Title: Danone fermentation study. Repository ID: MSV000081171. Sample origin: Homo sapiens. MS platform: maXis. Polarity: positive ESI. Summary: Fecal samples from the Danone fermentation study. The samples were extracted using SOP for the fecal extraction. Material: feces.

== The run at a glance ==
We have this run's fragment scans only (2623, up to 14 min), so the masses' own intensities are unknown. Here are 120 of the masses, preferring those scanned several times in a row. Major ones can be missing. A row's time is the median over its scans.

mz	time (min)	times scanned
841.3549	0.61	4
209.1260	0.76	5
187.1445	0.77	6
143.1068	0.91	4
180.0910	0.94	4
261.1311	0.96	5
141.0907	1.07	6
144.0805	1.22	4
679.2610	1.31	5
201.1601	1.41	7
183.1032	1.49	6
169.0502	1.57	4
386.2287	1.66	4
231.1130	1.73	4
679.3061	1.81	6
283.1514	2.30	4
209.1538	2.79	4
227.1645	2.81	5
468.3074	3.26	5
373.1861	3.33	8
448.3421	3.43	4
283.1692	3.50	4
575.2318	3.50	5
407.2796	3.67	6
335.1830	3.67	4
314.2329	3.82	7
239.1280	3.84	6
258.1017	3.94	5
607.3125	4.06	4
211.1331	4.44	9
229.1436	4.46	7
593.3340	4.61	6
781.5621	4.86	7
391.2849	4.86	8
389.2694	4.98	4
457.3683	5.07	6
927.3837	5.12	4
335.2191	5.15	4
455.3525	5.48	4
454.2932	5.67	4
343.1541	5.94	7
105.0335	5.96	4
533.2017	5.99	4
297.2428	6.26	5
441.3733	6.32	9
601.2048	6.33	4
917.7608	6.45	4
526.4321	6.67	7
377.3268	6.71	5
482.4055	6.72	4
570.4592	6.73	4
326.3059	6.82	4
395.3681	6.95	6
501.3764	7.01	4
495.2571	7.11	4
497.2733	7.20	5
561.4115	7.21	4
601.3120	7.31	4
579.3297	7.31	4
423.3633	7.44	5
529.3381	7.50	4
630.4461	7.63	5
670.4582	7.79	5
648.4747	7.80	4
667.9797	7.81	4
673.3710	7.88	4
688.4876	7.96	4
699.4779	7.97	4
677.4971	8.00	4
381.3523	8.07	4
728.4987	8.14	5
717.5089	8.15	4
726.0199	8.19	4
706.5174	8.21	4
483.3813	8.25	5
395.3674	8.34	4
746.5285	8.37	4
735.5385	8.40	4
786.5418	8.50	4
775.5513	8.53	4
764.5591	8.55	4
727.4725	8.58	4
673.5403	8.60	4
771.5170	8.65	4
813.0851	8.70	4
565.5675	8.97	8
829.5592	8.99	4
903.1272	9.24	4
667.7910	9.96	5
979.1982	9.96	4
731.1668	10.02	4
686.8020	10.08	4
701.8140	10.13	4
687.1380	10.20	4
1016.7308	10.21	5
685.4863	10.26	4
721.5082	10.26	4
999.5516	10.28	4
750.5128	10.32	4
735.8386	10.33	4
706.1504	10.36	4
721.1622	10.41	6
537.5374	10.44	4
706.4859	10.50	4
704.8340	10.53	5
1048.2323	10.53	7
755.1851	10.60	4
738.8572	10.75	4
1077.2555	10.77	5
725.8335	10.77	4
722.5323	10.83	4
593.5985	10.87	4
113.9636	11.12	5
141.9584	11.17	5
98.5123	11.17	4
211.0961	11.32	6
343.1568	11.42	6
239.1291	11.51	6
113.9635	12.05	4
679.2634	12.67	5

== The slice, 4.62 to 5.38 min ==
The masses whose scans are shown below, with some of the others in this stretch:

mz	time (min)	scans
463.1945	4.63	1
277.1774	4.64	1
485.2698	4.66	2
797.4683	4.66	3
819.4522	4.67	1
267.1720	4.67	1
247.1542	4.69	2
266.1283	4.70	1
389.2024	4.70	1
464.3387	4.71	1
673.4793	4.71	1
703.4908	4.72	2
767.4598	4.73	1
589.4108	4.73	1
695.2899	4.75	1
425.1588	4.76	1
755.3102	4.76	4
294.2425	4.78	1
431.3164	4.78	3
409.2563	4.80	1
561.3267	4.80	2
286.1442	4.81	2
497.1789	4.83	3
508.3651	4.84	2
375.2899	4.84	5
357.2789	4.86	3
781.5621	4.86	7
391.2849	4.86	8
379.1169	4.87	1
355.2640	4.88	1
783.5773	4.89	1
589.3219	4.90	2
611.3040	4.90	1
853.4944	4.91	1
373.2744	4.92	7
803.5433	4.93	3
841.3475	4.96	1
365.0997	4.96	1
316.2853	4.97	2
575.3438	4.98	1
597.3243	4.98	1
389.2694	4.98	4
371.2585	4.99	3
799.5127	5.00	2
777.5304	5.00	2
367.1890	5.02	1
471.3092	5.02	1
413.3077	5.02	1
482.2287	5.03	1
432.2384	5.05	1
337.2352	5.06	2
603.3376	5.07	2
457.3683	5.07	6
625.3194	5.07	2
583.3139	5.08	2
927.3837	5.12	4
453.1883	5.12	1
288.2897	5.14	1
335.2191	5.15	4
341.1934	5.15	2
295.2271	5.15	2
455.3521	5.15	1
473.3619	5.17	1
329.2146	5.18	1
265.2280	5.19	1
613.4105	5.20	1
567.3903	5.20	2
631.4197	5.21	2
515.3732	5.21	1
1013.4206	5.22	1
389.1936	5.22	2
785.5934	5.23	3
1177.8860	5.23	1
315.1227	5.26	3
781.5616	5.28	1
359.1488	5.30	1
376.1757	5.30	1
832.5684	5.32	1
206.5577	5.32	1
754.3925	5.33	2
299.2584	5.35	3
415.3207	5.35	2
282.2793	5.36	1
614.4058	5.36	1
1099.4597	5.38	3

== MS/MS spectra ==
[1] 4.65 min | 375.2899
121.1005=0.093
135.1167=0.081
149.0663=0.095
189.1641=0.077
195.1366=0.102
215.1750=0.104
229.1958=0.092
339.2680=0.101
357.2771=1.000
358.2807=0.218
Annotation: Composition C24H39O3+; not identified further.

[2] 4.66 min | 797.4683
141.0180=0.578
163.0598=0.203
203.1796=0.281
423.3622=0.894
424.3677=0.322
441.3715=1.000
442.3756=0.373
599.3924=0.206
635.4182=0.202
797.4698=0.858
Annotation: [M+H]+ of C42H68O14; a weak lead is Soyasaponin III, CC1(C)CC(O)C2(C)CCC3(C)C(=CCC4C5(C)CCC(OC6OC(C(=O)O)C(O)C(O)C6OC6OC(CO)C(O)C(O)C6O)C(C)(CO)C5CCC43C)C2C1 or something close to it. Confidence 0.67. Class: Prenol lipids.
Fragment ions:
141.0180 C6H5O4+
163.0598 C6H11O5+
203.1796 C15H23+
423.3622 C30H47O+
441.3715 C30H49O2+
599.3924 C36H55O7+ (C6H14O7 lost)
635.4182 C36H59O9+ (C6H10O5 lost)
797.4698 C42H69O14+ precursor

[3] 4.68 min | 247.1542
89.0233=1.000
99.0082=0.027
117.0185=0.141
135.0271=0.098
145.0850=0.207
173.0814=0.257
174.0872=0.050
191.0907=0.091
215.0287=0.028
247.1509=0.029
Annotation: C12H23O5+; most likely C12H22O5 as [M+H]+. No structure assigned. This scan alone may not settle the call. Confidence 0.93.
Possible structures for C12H22O5 [M+H]+ (probability):
dibutyl (s)-malate, CCCCOC(=O)CC(O)C(=O)OCCCC 0.17
butyl 2-(2-butoxy-2-oxoethoxy)acetate, CCCCOC(=O)COCC(=O)OCCCC 0.05
other 0.78
Fragment ions:
89.0233 C3H5O3+ (C9H18O2 lost)
117.0185 C4H5O4+ (C8H18O lost)
173.0814 C8H13O4+ (C4H10O lost)
191.0907 C8H15O5+ (C4H8 lost)

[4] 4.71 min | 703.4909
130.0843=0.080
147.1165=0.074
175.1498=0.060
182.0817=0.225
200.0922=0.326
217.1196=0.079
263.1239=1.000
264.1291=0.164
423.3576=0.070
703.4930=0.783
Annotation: Small ions: 147.1165 C11H15+. No confident formula. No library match.

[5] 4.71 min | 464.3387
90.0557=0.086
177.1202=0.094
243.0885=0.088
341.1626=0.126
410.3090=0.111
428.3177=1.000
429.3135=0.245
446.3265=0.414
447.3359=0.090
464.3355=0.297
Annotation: C27H46NO5+; most likely C27H45NO5 as [M+H]+. No structure assigned. Confidence 0.73. Class: Steroids and steroid derivatives.
Possible structures for C27H45NO5 [M+H]+ (probability):
CNCC(=O)C1CC(O)CC2CC(O)C3C4CCC(C(C)CCC(=O)O)C4(C)CCC3C21C 0.09
CC(CCC(=O)NCCC(=O)O)C1CCC2C3CC(O)C4CC(O)CCC4(C)C3CCC12C (in silico) 0.05
other 0.86
Fragment ions:
90.0557 C3H8NO2+
428.3177 C27H42NO3+ (2 H2O lost)
446.3265 C27H44NO4+ (H2O lost)
464.3355 C27H46NO5+ precursor

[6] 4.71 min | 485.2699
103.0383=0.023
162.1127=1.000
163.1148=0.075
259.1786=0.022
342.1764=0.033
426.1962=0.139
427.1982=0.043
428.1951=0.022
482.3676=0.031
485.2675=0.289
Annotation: Mass differences fit C3H9N to 426.1962. Small ions: 162.1127 C7H16NO3+. No confident formula. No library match.

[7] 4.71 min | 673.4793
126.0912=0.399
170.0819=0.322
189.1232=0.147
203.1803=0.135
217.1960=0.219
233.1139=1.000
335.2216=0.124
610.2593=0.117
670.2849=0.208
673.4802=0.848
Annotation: Small ions: 170.0819 C8H12NO3+. Candidate ion formulas, none certain: C39H65N2O7+ 0.24. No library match.

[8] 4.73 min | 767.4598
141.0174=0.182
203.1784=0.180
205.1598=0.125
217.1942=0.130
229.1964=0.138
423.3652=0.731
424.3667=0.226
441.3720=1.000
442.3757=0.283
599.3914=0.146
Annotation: No confident formula. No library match.

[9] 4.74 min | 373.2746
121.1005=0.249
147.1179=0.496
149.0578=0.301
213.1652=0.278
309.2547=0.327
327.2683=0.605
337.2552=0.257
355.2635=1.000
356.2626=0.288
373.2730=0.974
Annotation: Composition C24H37O3+; not identified further.

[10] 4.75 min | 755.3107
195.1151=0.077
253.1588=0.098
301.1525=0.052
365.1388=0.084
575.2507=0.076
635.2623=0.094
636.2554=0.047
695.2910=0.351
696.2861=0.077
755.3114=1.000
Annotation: Composition C34H52NaO17+; not identified further. This scan alone may not settle the call. Confidence 0.91.
Fragment ions:
253.1588 C18H21O+
365.1388 C22H21O5+
575.2507 C21H44NaO16+ (C13H8O lost)
755.3114 C34H52NaO17+ precursor

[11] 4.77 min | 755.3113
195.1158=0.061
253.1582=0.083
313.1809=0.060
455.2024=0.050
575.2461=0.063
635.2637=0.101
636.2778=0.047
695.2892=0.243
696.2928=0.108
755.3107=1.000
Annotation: Composition C34H52NaO17+; not identified further. This scan alone may not settle the call.

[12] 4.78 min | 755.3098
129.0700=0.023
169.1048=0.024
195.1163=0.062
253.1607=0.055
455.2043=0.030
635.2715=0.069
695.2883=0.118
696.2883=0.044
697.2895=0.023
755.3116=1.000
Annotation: Best ion formula, uncertain: C34H52NaO17+. This scan alone may not settle the call. Confidence 0.88.
Fragment ions:
129.0700 C10H9+
195.1163 C15H15+
455.2043 C24H32NaO7+
635.2715 C32H43O13+
695.2883 C32H48NaO15+ (C2H4O2 lost)
755.3116 C34H52NaO17+ precursor

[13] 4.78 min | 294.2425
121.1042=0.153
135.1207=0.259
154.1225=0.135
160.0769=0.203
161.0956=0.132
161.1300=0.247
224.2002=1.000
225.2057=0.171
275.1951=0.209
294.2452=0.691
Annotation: Small ions: 154.1225 C9H16NO+. Candidate ion formulas, none certain: C18H32NO2+ 0.38. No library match.

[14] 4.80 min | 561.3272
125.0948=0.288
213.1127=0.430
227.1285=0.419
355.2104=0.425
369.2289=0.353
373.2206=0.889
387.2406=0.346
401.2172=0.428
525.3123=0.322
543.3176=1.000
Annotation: Best ion formula, uncertain: C28H49O11+.

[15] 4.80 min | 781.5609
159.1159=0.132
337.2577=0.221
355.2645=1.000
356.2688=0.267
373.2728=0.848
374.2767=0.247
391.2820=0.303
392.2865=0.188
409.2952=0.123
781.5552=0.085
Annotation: Best ion formula, uncertain: C48H77O8+. This scan alone may not settle the call. Confidence 0.85.
Fragment ions:
337.2577 C17H37O6+
355.2645 C24H35O2+
373.2728 C24H37O3+
409.2952 C24H41O5+
781.5552 C48H77O8+ precursor

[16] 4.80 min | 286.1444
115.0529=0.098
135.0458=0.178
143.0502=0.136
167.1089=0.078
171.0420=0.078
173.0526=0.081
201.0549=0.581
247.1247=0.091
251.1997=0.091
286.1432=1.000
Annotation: Composition C17H20NO3+; not identified further.

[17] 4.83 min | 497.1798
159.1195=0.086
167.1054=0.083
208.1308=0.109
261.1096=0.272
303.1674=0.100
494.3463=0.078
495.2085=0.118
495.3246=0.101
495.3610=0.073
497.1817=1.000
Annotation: Best ion formula, uncertain: C25H30NaO9+. This scan alone may not settle the call.

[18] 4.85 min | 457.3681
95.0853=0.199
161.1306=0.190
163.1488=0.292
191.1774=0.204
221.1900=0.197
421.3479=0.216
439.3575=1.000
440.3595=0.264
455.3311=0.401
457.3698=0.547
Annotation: Composition C30H49O3+; not identified further.

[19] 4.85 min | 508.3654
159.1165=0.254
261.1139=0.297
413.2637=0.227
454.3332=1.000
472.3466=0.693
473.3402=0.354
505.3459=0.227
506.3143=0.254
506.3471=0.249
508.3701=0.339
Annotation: Best ion formula, uncertain: C29H50NO6+. This scan alone may not settle the call.

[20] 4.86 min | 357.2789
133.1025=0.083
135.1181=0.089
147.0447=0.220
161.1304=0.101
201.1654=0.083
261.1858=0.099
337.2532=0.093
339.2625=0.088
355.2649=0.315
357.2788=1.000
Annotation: Composition C24H37O2+; not identified further.

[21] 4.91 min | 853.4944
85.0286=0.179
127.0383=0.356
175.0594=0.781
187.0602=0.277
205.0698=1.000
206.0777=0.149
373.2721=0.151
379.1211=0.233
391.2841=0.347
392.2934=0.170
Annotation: Small ions: 85.0286 C4H5O2+. No confident formula. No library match.

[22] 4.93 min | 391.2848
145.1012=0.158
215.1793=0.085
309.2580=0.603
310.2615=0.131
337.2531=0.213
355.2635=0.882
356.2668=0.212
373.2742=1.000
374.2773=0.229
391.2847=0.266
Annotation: [M+H]+, C24H38O4, O=C1CC2C(CCC3CC(O)CCC32C)C2CCC(C(C)CCC(=O)O)C12C, 12-Ketolithocholic acid [level 2]. Compound class: Lipids and lipid-like molecules / Steroids and steroid derivatives.
Fragment ions:
145.1012 C11H13+
215.1793 C16H23+ (C8H16O4 lost)
309.2580 C23H33+
337.2531 C24H33O+ (3 H2O lost)
355.2635 C24H35O2+ (2 H2O lost)
373.2742 C24H37O3+ (H2O lost)
391.2847 C24H39O4+ precursor

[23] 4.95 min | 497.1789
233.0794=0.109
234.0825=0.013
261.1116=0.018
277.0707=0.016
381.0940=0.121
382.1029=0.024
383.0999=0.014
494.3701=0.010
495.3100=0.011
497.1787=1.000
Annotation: C25H30NaO9+; most likely C25H30O9 as [M+Na]+. No structure assigned. Confidence 0.90. Class: Benzene and substituted derivatives.
Fragment ions:
233.0794 C11H14NaO4+
261.1116 C15H17O4+
277.0707 C14H13O6+
381.0940 C19H18NaO7+ (C6H12O2 lost)
382.1029 C19H19NaO7+•
497.1787 C25H30NaO9+ precursor

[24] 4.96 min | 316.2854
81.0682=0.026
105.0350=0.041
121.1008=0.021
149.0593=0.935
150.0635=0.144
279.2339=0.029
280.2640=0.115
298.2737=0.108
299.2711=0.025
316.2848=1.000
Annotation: C18H38NO3+; most likely C18H37NO3 as [M+H]+. No structure assigned.

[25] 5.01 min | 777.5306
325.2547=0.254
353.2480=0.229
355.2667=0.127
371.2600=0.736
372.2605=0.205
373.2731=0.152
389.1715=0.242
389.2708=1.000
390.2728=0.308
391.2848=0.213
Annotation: Best ion formula, uncertain: C48H73O8+. This scan alone may not settle the call.

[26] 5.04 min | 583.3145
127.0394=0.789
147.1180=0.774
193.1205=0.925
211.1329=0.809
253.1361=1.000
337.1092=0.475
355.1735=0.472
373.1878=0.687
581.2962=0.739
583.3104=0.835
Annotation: Small ions: 127.0394 C6H7O3+. No confident formula. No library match.

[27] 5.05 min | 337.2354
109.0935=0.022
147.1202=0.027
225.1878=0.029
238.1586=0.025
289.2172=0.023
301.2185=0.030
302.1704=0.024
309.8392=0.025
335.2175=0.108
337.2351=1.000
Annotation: Best ion formula, uncertain: C18H34NaO4+. This scan alone may not settle the call.

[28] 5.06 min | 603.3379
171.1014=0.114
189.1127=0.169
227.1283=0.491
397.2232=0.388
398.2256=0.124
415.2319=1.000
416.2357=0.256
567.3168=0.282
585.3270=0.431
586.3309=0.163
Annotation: Best ion formula, uncertain: C30H51O12+.
Fragment ions:
171.1014 C9H15O3+
189.1127 C9H17O4+
227.1283 C12H19O4+
397.2232 C21H33O7+
415.2319 C21H35O8+ (C9H16O4 lost)
567.3168 C30H47O10+ (2 H2O lost)
585.3270 C30H49O11+ (H2O lost)

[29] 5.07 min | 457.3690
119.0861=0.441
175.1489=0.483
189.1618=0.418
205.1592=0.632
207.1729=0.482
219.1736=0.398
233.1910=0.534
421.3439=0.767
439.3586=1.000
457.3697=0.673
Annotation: C30H49O3+; most likely C30H48O3 as [M+H]+. No structure assigned. Confidence 0.82.
Fragment ions:
119.0861 C9H11+
175.1489 C13H19+
205.1592 C14H21O+
219.1736 C15H23O+
233.1910 C16H25O+
439.3586 C30H47O2+ (H2O lost)
457.3697 C30H49O3+ precursor

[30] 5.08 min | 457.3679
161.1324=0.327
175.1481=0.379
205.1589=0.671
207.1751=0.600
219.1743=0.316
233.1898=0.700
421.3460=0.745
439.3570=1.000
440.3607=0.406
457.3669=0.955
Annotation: C30H49O3+; most likely C30H48O3 as [M+H]+. No structure assigned. Confidence 0.83.
Fragment ions:
161.1324 C12H17+
175.1481 C13H19+
205.1589 C14H21O+
207.1751 C14H23O+
219.1743 C15H23O+
233.1898 C16H25O+
421.3460 C30H45O+ (2 H2O lost)
439.3570 C30H47O2+ (H2O lost)
457.3669 C30H49O3+ precursor

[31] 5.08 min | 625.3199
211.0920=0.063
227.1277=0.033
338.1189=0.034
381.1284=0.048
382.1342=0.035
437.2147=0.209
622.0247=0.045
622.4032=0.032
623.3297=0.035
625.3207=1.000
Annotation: Best ion formula, uncertain: C30H50NaO12+. This scan alone may not settle the call.

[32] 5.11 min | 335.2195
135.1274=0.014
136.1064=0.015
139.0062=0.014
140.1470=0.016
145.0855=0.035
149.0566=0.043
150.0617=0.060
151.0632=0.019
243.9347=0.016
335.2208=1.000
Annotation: Composition C18H32NaO4+; not identified further. This scan alone may not settle the call.

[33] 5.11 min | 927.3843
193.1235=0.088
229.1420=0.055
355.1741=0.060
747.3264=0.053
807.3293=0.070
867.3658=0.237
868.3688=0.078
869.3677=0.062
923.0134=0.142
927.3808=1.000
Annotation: Mass differences fit C2H4O2 to 867.3658. No confident formula. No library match.

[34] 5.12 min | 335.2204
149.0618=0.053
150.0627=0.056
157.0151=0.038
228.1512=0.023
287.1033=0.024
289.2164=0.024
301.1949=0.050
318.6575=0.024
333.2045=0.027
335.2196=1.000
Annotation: Composition C18H32NaO4+; not identified further. This scan alone may not settle the call.

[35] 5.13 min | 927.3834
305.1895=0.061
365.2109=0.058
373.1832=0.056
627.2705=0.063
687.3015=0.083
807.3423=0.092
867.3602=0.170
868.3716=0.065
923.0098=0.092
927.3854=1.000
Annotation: Mass differences fit C2H4O2 to 867.3602. No confident formula. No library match.

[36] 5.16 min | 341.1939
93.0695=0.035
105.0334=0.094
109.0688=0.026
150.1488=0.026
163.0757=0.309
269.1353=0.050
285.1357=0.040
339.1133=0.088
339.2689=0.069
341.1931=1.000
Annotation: Small ions: 93.0695 C7H9+. No confident formula. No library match.

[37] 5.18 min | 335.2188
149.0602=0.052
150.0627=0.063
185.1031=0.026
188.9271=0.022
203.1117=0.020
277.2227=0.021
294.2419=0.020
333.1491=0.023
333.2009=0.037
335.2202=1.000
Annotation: Best ion formula, uncertain: C18H32NaO4+. This scan alone may not settle the call.

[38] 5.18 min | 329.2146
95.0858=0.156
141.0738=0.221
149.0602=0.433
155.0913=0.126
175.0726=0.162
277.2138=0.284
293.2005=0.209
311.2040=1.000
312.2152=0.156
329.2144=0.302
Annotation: Best ion formula, uncertain: C18H33O3S+. Confidence 0.77.
Fragment ions:
95.0858 C7H11+
141.0738 C8H13S+ (C10H20O3 lost)
149.0602 C9H9O2+
311.2040 C18H31O2S+ (H2O lost)
329.2144 C18H33O3S+ precursor

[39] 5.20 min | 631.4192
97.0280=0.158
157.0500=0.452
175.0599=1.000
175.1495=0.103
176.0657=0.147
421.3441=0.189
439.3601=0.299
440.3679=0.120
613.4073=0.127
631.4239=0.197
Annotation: Composition C37H59O8+; not identified further. This scan alone may not settle the call. Confidence 0.91.
Fragment ions:
97.0280 C5H5O2+
157.0500 C7H9O4+
175.0599 C7H11O5+
631.4239 C37H59O8+ precursor

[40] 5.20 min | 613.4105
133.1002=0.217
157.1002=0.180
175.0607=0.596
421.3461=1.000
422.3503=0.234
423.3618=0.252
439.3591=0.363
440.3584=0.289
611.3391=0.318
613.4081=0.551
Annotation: Best ion formula, uncertain: C37H57O7+. Confidence 0.80.
Fragment ions:
175.0607 C7H11O5+
421.3461 C30H45O+ (C7H12O6 lost)
423.3618 C30H47O+ (C7H10O6 lost)
439.3591 C30H47O2+ (C7H10O5 lost)
613.4081 C37H57O7+ precursor

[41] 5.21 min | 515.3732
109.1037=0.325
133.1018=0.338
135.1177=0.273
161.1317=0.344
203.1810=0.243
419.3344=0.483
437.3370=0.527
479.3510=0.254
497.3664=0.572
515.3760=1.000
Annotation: Composition C32H51O5+; not identified further.

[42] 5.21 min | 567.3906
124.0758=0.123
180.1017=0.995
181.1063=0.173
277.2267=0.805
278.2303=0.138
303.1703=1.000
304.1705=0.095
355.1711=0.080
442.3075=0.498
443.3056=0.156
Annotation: Small ions: 124.0758 C7H10NO+. Candidate ion formulas, none certain: C33H51N4O4+ 0.08. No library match.

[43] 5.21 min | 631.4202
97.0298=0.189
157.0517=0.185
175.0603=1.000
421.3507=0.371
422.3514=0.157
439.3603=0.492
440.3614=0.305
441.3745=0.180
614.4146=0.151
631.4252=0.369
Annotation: Composition C37H59O8+; not identified further.

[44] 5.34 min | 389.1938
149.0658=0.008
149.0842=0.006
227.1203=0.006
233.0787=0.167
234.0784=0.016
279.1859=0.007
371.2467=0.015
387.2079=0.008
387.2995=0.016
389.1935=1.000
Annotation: Best ion formula, uncertain: C20H30NaO6+. Confidence 0.81.
Fragment ions:
233.0787 C11H14NaO4+ (C9H16O2 lost)
389.1935 C20H30NaO6+ precursor

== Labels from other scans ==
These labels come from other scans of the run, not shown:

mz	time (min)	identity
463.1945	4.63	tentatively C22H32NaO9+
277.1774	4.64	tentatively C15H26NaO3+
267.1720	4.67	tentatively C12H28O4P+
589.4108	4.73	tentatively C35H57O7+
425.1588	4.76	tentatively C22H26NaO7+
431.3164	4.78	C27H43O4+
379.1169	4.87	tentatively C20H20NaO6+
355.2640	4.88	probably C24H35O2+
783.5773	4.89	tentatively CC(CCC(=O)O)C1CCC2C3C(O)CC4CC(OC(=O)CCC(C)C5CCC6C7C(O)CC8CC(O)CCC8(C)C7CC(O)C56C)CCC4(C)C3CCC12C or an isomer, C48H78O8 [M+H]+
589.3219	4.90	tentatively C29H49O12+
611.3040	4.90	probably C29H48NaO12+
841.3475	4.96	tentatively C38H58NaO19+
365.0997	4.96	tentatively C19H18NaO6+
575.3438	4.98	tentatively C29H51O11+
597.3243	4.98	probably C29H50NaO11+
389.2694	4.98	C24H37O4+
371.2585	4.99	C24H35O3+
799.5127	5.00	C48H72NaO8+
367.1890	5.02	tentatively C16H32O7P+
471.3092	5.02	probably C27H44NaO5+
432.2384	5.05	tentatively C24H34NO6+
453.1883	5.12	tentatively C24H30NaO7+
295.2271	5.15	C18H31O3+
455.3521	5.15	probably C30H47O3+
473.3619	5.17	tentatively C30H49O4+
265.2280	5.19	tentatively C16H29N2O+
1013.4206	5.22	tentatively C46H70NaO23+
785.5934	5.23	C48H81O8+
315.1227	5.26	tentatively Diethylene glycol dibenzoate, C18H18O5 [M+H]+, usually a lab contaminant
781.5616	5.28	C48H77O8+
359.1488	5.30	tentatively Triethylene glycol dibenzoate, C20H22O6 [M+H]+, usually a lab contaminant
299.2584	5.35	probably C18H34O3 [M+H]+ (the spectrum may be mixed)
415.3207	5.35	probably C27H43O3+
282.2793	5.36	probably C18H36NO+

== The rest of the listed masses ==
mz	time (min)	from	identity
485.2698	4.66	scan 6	unlabelled
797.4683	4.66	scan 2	tentatively Soyasaponin III or an isomer, C42H68O14 [M+H]+
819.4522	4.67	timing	probably [M+Na]+ of the molecule that gives 797.4683 (tentatively Soyasaponin III or an isomer)
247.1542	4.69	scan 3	probably C12H22O5 [M+H]+
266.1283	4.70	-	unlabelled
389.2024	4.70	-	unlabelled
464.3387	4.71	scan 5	probably C27H45NO5 [M+H]+
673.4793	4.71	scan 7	unlabelled
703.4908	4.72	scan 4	unlabelled
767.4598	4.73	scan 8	unlabelled
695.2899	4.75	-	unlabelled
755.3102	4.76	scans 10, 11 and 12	probably C34H52NaO17+
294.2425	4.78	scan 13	unlabelled
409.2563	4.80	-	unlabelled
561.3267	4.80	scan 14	tentatively C28H49O11+
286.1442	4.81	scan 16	probably C17H20NO3+
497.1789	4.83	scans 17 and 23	probably C25H30O9 [M+Na]+
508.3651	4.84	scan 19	tentatively C29H50NO6+
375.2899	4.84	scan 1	probably C24H39O3+
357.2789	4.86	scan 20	probably C24H37O2+
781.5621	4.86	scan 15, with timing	probably [2M+H]+ of the molecule that gives 391.2849 (putatively 12-Ketolithocholic acid)
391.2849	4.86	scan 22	putatively 12-Ketolithocholic acid, C24H38O4 [M+H]+
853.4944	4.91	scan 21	unlabelled
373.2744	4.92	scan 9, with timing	probably [M+H-H2O]+ of the molecule that gives 391.2849 (putatively 12-Ketolithocholic acid)
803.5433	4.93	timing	probably [2M+Na]+ of the molecule that gives 391.2849 (putatively 12-Ketolithocholic acid)
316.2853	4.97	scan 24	probably C18H37NO3 [M+H]+
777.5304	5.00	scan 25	tentatively C48H73O8+
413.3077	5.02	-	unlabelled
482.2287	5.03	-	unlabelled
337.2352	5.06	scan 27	tentatively C18H34NaO4+
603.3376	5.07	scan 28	tentatively C30H51O12+
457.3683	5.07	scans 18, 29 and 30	probably C30H48O3 [M+H]+
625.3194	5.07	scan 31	tentatively C30H50NaO12+
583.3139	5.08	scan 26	unlabelled
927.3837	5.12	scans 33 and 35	unlabelled
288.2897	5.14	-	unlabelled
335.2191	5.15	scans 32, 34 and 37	probably C18H32NaO4+
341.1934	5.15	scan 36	unlabelled
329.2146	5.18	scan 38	tentatively C18H33O3S+
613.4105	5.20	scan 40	tentatively C37H57O7+
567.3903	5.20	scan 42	unlabelled
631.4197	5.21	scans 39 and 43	probably C37H59O8+
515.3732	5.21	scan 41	probably C32H51O5+
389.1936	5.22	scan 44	tentatively C20H30NaO6+
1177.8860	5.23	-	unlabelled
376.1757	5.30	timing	probably [M+NH4]+ of the molecule that gives 359.1488 (tentatively Triethylene glycol dibenzoate), usually a lab contaminant
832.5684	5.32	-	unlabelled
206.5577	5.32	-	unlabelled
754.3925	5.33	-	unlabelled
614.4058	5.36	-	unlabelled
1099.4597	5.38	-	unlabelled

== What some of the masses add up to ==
- At 4.66 min, 2 masses probably come from one molecule, tentatively Soyasaponin III or an isomer (C42H68O14): 797.4683 [M+H]+ and 819.4522 [M+Na]+.
- At 4.86 min, 4 masses probably come from one molecule, putatively 12-Ketolithocholic acid (C24H38O4): 391.2849 [M+H]+, 373.2744 [M+H-H2O]+, 781.5621 [2M+H]+ and 803.5433 [2M+Na]+.
- At 5.30 min, 2 masses probably come from one molecule, tentatively Triethylene glycol dibenzoate (C20H22O6), usually a lab contaminant: 359.1488 [M+H]+ and 376.1757 [M+NH4]+.